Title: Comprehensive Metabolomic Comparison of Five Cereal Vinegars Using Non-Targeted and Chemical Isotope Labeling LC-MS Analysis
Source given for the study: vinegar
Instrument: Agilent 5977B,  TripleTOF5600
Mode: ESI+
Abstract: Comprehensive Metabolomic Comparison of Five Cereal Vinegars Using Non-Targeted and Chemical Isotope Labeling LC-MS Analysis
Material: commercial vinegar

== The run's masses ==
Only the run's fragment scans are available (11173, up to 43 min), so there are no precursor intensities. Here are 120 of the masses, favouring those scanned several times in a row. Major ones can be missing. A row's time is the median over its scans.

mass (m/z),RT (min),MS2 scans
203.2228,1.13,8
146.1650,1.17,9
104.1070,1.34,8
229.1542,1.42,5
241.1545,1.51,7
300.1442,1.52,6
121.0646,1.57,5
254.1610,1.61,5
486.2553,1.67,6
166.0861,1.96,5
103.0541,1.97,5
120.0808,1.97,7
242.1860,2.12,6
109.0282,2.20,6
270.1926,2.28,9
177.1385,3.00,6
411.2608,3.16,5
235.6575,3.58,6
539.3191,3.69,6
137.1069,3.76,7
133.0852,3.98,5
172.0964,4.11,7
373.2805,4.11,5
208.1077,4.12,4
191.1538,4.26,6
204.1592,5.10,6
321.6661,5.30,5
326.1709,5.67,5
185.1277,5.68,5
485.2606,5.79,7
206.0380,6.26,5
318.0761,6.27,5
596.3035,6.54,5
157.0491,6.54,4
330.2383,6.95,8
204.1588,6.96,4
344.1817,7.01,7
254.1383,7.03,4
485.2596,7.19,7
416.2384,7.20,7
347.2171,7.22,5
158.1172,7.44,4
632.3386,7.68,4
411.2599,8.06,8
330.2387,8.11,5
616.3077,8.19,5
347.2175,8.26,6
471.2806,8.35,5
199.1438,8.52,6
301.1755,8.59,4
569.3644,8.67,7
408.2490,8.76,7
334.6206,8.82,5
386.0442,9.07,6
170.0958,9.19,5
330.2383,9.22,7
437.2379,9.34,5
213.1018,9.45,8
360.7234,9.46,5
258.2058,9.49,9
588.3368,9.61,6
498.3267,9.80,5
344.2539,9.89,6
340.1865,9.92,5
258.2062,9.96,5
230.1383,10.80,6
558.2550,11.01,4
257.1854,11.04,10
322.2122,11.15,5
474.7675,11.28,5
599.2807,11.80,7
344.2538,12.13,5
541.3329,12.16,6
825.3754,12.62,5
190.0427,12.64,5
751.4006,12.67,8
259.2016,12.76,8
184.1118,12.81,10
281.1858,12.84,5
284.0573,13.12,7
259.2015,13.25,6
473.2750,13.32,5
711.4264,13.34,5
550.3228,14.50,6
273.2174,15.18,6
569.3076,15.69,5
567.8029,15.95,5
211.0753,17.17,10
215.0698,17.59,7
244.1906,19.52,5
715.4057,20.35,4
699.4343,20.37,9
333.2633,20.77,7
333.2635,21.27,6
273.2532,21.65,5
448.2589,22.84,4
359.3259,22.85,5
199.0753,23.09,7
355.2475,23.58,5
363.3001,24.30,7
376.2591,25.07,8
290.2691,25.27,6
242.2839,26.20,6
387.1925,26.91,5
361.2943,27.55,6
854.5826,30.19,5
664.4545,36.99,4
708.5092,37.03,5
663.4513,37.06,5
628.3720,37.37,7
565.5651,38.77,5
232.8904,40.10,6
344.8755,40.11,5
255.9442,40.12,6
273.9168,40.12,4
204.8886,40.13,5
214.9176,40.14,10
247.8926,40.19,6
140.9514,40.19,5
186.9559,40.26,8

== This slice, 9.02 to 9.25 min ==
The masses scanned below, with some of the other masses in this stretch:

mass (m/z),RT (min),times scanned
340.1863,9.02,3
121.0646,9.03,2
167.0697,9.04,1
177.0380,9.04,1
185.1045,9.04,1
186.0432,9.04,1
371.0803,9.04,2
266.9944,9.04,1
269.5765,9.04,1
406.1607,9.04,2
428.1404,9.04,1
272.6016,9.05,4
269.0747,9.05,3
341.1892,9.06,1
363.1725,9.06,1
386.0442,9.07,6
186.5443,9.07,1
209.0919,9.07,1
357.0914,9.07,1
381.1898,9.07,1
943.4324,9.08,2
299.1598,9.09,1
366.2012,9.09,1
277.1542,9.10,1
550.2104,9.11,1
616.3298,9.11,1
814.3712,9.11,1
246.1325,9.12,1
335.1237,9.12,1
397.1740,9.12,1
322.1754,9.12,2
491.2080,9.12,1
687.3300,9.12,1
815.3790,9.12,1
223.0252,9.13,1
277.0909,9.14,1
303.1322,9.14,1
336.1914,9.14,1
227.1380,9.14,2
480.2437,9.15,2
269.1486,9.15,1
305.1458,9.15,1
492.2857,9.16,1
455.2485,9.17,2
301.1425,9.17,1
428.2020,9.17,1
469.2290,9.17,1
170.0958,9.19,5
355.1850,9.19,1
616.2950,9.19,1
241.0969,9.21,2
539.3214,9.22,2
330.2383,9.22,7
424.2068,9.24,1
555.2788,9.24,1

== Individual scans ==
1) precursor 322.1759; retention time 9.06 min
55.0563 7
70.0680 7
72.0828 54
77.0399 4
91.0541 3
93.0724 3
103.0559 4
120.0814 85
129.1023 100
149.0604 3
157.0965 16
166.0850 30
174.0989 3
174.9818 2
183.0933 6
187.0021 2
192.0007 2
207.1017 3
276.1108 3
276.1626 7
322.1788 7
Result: Tentatively Phe-Gly-Val, CC(C)C(NC(=O)CNC(=O)C(N)Cc1ccccc1)C(=O)O or a related isomer (C16H23N3O4, [M+H]+). Class: Polypeptides. This scan alone may not settle the call.
Peaks:
- 120.0814: C8H10N+
- 129.1023: C6H13N2O+
- 157.0965: C7H13N2O2+
- 322.1788: C16H24N3O4+ (precursor)

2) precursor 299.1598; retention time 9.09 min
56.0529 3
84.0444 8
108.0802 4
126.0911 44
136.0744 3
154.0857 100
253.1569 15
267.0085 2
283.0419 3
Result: Ion formula C14H23N2O5+; adduct and structure open. Class: Carboxylic acids and derivatives.
Peaks:
- 84.0444: C4H6NO+
- 108.0802: C7H10N+
- 126.0911: C7H12NO+
- 154.0857: C8H12NO2+
- 253.1569: C13H21N2O3+ loss of CH2O2

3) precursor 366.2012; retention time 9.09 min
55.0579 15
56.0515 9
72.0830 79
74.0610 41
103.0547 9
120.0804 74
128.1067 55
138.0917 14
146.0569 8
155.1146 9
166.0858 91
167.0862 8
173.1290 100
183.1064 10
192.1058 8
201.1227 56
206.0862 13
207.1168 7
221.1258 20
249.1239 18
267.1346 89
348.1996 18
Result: Tentatively Val-Thr-Phe, CC(C)C(N)C(=O)NC(C(=O)NC(Cc1ccccc1)C(=O)O)C(C)O or a related isomer (C18H27N3O5, [M+H]+). Class: Polypeptides.
Peaks:
- 74.0610: C3H8NO+
- 103.0547: C8H7+
- 120.0804: C8H10N+
- 128.1067: C7H14NO+
- 138.0917: C8H12NO+
- 146.0569: C4H8N3O3+
- 166.0858: C9H12NO2+
- 173.1290: C8H17N2O2+
- 201.1227: C9H17N2O3+
- 207.1168: C16H15+
- 249.1239: C13H17N2O3+
- 267.1346: C13H19N2O4+ loss of C5H9NO

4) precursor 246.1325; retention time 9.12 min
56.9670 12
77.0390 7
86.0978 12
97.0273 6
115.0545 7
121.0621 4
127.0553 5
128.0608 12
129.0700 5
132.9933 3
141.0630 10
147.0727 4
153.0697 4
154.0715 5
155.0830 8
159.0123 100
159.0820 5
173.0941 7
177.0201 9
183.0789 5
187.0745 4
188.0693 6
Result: Small ions: 129.0700 C10H9+, 115.0545 C9H7+, 77.0390 C6H5+.

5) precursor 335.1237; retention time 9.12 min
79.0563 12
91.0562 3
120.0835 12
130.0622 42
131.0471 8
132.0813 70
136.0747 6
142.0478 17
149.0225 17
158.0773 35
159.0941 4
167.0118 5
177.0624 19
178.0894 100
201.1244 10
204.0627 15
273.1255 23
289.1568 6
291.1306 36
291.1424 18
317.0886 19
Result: Ion C16H19N2O6+, likely [M+H]+ of C16H18N2O6; structure open.

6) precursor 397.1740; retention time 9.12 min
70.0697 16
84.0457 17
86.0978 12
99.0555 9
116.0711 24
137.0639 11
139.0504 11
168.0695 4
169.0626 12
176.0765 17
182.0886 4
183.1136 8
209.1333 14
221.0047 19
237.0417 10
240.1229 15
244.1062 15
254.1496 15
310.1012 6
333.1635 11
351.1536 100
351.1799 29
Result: Small ions: 116.0711 C5H10NO2+, 99.0555 C4H7N2O+, 84.0457 C4H6NO+. Possible markers: 84.0457 (glutamate or glutamine fragment).

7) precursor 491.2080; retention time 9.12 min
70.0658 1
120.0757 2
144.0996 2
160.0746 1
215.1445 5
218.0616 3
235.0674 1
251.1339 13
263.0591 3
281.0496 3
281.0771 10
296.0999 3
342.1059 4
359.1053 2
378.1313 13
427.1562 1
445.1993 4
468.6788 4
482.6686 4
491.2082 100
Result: Ion C21H32N4NaO8+, likely [M+Na]+ of C21H32N4O8; structure open. Another ion of the same compound would help confirm this.
Peaks:
- 70.0658: C4H8N+
- 120.0757: C3H10N3O2+
- 215.1445: C15H19O+
- 235.0674: C6H11N4O6+
- 251.1339: C8H19N4O5+
- 281.0496: C8H10N4NaO6+
- 296.0999: C14H15N3NaO3+
- 342.1059: C15H17N3NaO5+
- 491.2082: C21H32N4NaO8+ (precursor)

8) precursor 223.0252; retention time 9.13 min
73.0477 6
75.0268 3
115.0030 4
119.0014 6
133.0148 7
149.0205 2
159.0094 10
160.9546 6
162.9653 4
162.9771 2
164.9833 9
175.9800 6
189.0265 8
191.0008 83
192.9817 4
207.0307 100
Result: Precursor loses CH4O to 191.0008, CH2O2 + H2O to 159.0094.

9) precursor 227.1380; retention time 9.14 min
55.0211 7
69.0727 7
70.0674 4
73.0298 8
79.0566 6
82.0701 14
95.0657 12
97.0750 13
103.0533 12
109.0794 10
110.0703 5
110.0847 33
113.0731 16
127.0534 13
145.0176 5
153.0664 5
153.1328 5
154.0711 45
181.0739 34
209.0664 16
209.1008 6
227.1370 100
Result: Unassigned.

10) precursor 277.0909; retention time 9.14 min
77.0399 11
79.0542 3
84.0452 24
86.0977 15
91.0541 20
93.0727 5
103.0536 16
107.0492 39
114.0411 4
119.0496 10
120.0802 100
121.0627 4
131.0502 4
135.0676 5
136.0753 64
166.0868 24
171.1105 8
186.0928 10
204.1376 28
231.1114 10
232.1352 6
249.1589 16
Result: Small ions: 91.0541 C7H7+, 86.0977 C5H12N+, 84.0452 C4H6NO+. Possible markers: 91.0541 (benzyl or tropylium), 84.0452 (glutamate or glutamine fragment).

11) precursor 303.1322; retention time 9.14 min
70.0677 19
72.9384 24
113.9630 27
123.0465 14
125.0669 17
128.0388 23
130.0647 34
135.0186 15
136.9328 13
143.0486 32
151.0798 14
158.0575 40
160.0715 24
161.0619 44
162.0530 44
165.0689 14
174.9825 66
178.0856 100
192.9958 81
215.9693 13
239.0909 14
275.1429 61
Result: Small ions: 130.0647 C9H8N+. Possible markers: 130.0647 (indole methylene).

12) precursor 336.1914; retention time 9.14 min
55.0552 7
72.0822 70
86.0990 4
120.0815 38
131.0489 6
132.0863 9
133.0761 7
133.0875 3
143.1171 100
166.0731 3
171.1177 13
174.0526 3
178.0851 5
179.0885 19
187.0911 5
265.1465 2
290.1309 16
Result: Tentative composition C17H26N3O4+. The call may need more than this one scan.
Peaks:
- 55.0552: C4H7+
- 120.0815: C8H10N+
- 131.0489: C9H7O+
- 133.0761: C8H9N2+
- 143.1171: C7H15N2O+
- 171.1177: C13H15+

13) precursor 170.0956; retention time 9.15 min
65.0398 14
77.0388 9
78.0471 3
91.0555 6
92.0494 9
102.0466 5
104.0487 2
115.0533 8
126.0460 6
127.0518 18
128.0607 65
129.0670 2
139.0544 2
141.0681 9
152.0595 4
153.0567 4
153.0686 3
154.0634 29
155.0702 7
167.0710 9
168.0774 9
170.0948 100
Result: Precursor loses C6H6 to 92.0494. Small ions: 92.0494 C6H6N+, 91.0555 C7H7+, 77.0388 C6H5+, 65.0398 C5H5+.

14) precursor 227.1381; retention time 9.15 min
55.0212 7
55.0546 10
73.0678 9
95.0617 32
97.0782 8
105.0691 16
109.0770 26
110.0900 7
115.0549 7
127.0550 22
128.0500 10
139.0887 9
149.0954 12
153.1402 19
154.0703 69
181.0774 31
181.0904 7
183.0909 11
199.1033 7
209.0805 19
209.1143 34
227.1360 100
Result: Small ions: 109.0770 C6H9N2+, 55.0546 C4H7+.

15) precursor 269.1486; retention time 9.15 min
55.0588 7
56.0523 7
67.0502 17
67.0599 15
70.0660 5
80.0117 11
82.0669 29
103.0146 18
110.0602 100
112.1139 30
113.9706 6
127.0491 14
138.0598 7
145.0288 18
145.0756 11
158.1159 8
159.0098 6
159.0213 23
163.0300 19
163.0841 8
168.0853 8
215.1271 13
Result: Tentative composition C13H21N2O4+.
Peaks:
- 70.0660: C4H8N+
- 103.0146: C2H3N2O3+
- 110.0602: C6H8NO+
- 145.0288: C9H5O2+
- 145.0756: C9H9N2+
- 215.1271: C11H19O4+ loss of C2H2N2

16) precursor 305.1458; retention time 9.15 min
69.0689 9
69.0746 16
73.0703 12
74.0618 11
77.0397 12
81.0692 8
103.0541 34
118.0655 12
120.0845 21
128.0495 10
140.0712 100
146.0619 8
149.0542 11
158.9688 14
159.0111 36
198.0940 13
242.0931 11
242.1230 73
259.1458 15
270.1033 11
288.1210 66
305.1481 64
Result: Candidate ion formulas, none certain: C14H22N2NaO4+, score 0.23. Precursor loses NH3 to 288.1210. Small ions: 118.0655 C8H8N+, 103.0541 C8H7+, 77.0397 C6H5+, 69.0689 C5H9+.

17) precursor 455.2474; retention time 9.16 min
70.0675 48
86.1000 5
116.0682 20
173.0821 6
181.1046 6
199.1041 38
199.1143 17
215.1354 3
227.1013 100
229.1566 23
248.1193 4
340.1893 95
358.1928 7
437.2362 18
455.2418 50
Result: Ion C21H35N4O7+, likely [M+H]+ of C21H34N4O7; structure open. Class: Polypeptides.
Peaks:
- 199.1041: C4H15N4O5+
- 227.1013: C10H15N2O4+
- 229.1566: C11H21N2O3+
Structure candidates for C21H34N4O7 [M+H]+, most likely first:
- CCC(C)C(NC(=O)C(CCC(=O)O)NC(=O)C1CCCN1)C(=O)N1CCCC1C(=O)O (in silico): 0.07
- CC(C)CC(NC(=O)C(CCC(=O)O)NC(=O)C1CCCN1)C(=O)N1CCCC1C(=O)O (in silico): 0.04
- other: 0.89

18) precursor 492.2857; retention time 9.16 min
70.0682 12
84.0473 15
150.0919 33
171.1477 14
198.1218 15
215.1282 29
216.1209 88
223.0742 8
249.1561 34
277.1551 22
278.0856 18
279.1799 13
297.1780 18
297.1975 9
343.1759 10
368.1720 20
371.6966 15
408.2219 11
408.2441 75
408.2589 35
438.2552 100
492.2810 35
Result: Precursor loses 3 H2O to 438.2552.

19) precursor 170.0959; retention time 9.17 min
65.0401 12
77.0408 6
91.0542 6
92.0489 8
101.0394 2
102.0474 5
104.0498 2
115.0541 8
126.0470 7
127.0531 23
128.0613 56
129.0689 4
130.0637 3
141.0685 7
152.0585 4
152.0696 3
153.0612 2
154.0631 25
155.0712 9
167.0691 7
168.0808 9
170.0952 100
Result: Precursor loses C6H6 to 92.0489. Small ions: 155.0712 C8H11O3+, 115.0541 C9H7+, 91.0542 C7H7+.

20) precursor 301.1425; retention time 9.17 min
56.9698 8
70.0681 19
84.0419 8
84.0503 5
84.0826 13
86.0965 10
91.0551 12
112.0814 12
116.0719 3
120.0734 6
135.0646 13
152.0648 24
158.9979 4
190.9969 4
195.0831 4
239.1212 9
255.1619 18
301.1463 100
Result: Small ions: 116.0719 C5H10NO2+, 91.0551 C7H7+, 86.0965 C5H12N+. Possible markers: 91.0551 (benzyl or tropylium), 86.0965 (leucine or isoleucine immonium).

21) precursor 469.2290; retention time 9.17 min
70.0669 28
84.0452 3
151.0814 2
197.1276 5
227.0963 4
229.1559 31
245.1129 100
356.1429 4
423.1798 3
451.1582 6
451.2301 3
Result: Comes out with scan 7, and together they fit one molecule, C21H32N4O8, as [M+Na]+ there and [M+H]+ here. The ion is then C21H33N4O8+.
Peaks:
- 197.1276: C10H17N2O2+
- 229.1559: C11H21N2O3+
- 245.1129: C10H17N2O5+
Structure candidates for C21H32N4O8 [M+H]+, most likely first:
- CCC(C)C(NC(=O)C1CCC(=O)N1)C(=O)N1CCCC1C(=O)NC(CCC(=O)O)C(=O)O (in silico): 0.14
- other: 0.86

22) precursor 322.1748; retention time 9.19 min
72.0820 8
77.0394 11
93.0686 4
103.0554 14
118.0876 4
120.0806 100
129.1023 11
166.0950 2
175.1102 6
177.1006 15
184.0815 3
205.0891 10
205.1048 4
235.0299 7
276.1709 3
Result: Tentatively Phe-Gly-Val, CC(C)C(NC(=O)CNC(=O)C(N)Cc1ccccc1)C(=O)O or a related isomer (C16H23N3O4, [M+H]+). Class: Polypeptides.
Peaks:
- 72.0820: C4H10N+
- 77.0394: C6H5+
- 103.0554: C8H7+
- 120.0806: C8H10N+
- 129.1023: C6H13N2O+
- 205.0891: C15H11N+•

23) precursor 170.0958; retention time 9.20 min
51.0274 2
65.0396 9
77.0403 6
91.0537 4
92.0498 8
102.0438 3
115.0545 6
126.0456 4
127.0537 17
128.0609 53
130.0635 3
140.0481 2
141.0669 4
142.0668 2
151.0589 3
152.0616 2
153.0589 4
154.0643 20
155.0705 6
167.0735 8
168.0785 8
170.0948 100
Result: Precursor loses C6H6 to 92.0498. Small ions: 115.0545 C9H7+, 92.0498 C6H6N+, 65.0396 C5H5+.

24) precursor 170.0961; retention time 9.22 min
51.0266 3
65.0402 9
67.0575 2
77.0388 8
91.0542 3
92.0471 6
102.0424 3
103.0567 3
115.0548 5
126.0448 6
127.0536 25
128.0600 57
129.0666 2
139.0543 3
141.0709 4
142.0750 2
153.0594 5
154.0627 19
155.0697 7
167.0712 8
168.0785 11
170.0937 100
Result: Small ions: 141.0709 C11H9+, 115.0548 C9H7+, 91.0542 C7H7+, 77.0388 C6H5+.

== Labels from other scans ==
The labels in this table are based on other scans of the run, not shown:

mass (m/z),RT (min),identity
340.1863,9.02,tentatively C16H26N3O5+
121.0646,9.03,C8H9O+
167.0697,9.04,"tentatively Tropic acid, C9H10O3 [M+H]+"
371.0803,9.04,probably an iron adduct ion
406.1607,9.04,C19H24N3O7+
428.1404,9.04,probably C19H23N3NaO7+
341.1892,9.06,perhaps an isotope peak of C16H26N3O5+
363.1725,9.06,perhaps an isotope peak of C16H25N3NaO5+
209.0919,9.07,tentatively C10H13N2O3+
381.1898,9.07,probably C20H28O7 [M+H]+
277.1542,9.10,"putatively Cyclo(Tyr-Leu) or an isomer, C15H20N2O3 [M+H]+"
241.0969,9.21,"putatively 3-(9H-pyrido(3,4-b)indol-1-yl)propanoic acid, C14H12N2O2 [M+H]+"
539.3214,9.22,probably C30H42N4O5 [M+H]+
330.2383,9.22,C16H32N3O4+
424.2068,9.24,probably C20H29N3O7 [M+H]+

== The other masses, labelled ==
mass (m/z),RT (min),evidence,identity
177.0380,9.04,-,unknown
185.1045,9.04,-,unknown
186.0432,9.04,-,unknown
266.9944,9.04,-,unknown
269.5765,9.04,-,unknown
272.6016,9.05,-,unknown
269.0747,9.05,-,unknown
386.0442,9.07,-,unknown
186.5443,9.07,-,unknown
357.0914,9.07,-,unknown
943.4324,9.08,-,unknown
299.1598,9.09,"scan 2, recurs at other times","C14H23N2O5+ (perhaps background, or a peak's tail)"
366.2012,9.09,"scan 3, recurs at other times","tentatively Val-Thr-Phe or an isomer, C18H27N3O5 [M+H]+ (perhaps background, or a peak's tail)"
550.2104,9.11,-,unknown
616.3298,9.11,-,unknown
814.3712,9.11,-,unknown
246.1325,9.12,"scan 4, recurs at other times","unknown (perhaps background, or a peak's tail)"
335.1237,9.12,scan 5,probably C16H18N2O6 [M+H]+
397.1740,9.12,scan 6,unknown
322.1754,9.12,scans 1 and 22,"tentatively Phe-Gly-Val or an isomer, C16H23N3O4 [M+H]+"
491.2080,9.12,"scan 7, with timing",probably [M+Na]+ of the molecule that gives 469.2290 (C21H32N4O8)
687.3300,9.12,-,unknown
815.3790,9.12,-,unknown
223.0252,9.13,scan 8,unknown
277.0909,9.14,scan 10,unknown
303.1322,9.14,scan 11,unknown
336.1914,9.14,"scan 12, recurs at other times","tentatively C17H26N3O4+ (perhaps background, or a peak's tail)"
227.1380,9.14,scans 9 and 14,unknown
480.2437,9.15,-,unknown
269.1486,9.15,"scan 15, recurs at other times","tentatively C13H21N2O4+ (perhaps background, or a peak's tail)"
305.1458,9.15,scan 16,unknown
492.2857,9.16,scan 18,unknown
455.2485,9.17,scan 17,probably C21H34N4O7 [M+H]+
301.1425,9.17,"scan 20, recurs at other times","unknown (perhaps background, or a peak's tail)"
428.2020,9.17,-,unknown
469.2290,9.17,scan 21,probably C21H32N4O8 [M+H]+
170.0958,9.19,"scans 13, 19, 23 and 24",unknown
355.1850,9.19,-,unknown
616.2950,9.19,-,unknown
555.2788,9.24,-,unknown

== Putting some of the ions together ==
- At 9.17 min, 2 masses probably come from one molecule, C21H32N4O8: 469.2290 [M+H]+ and 491.2080 [M+Na]+.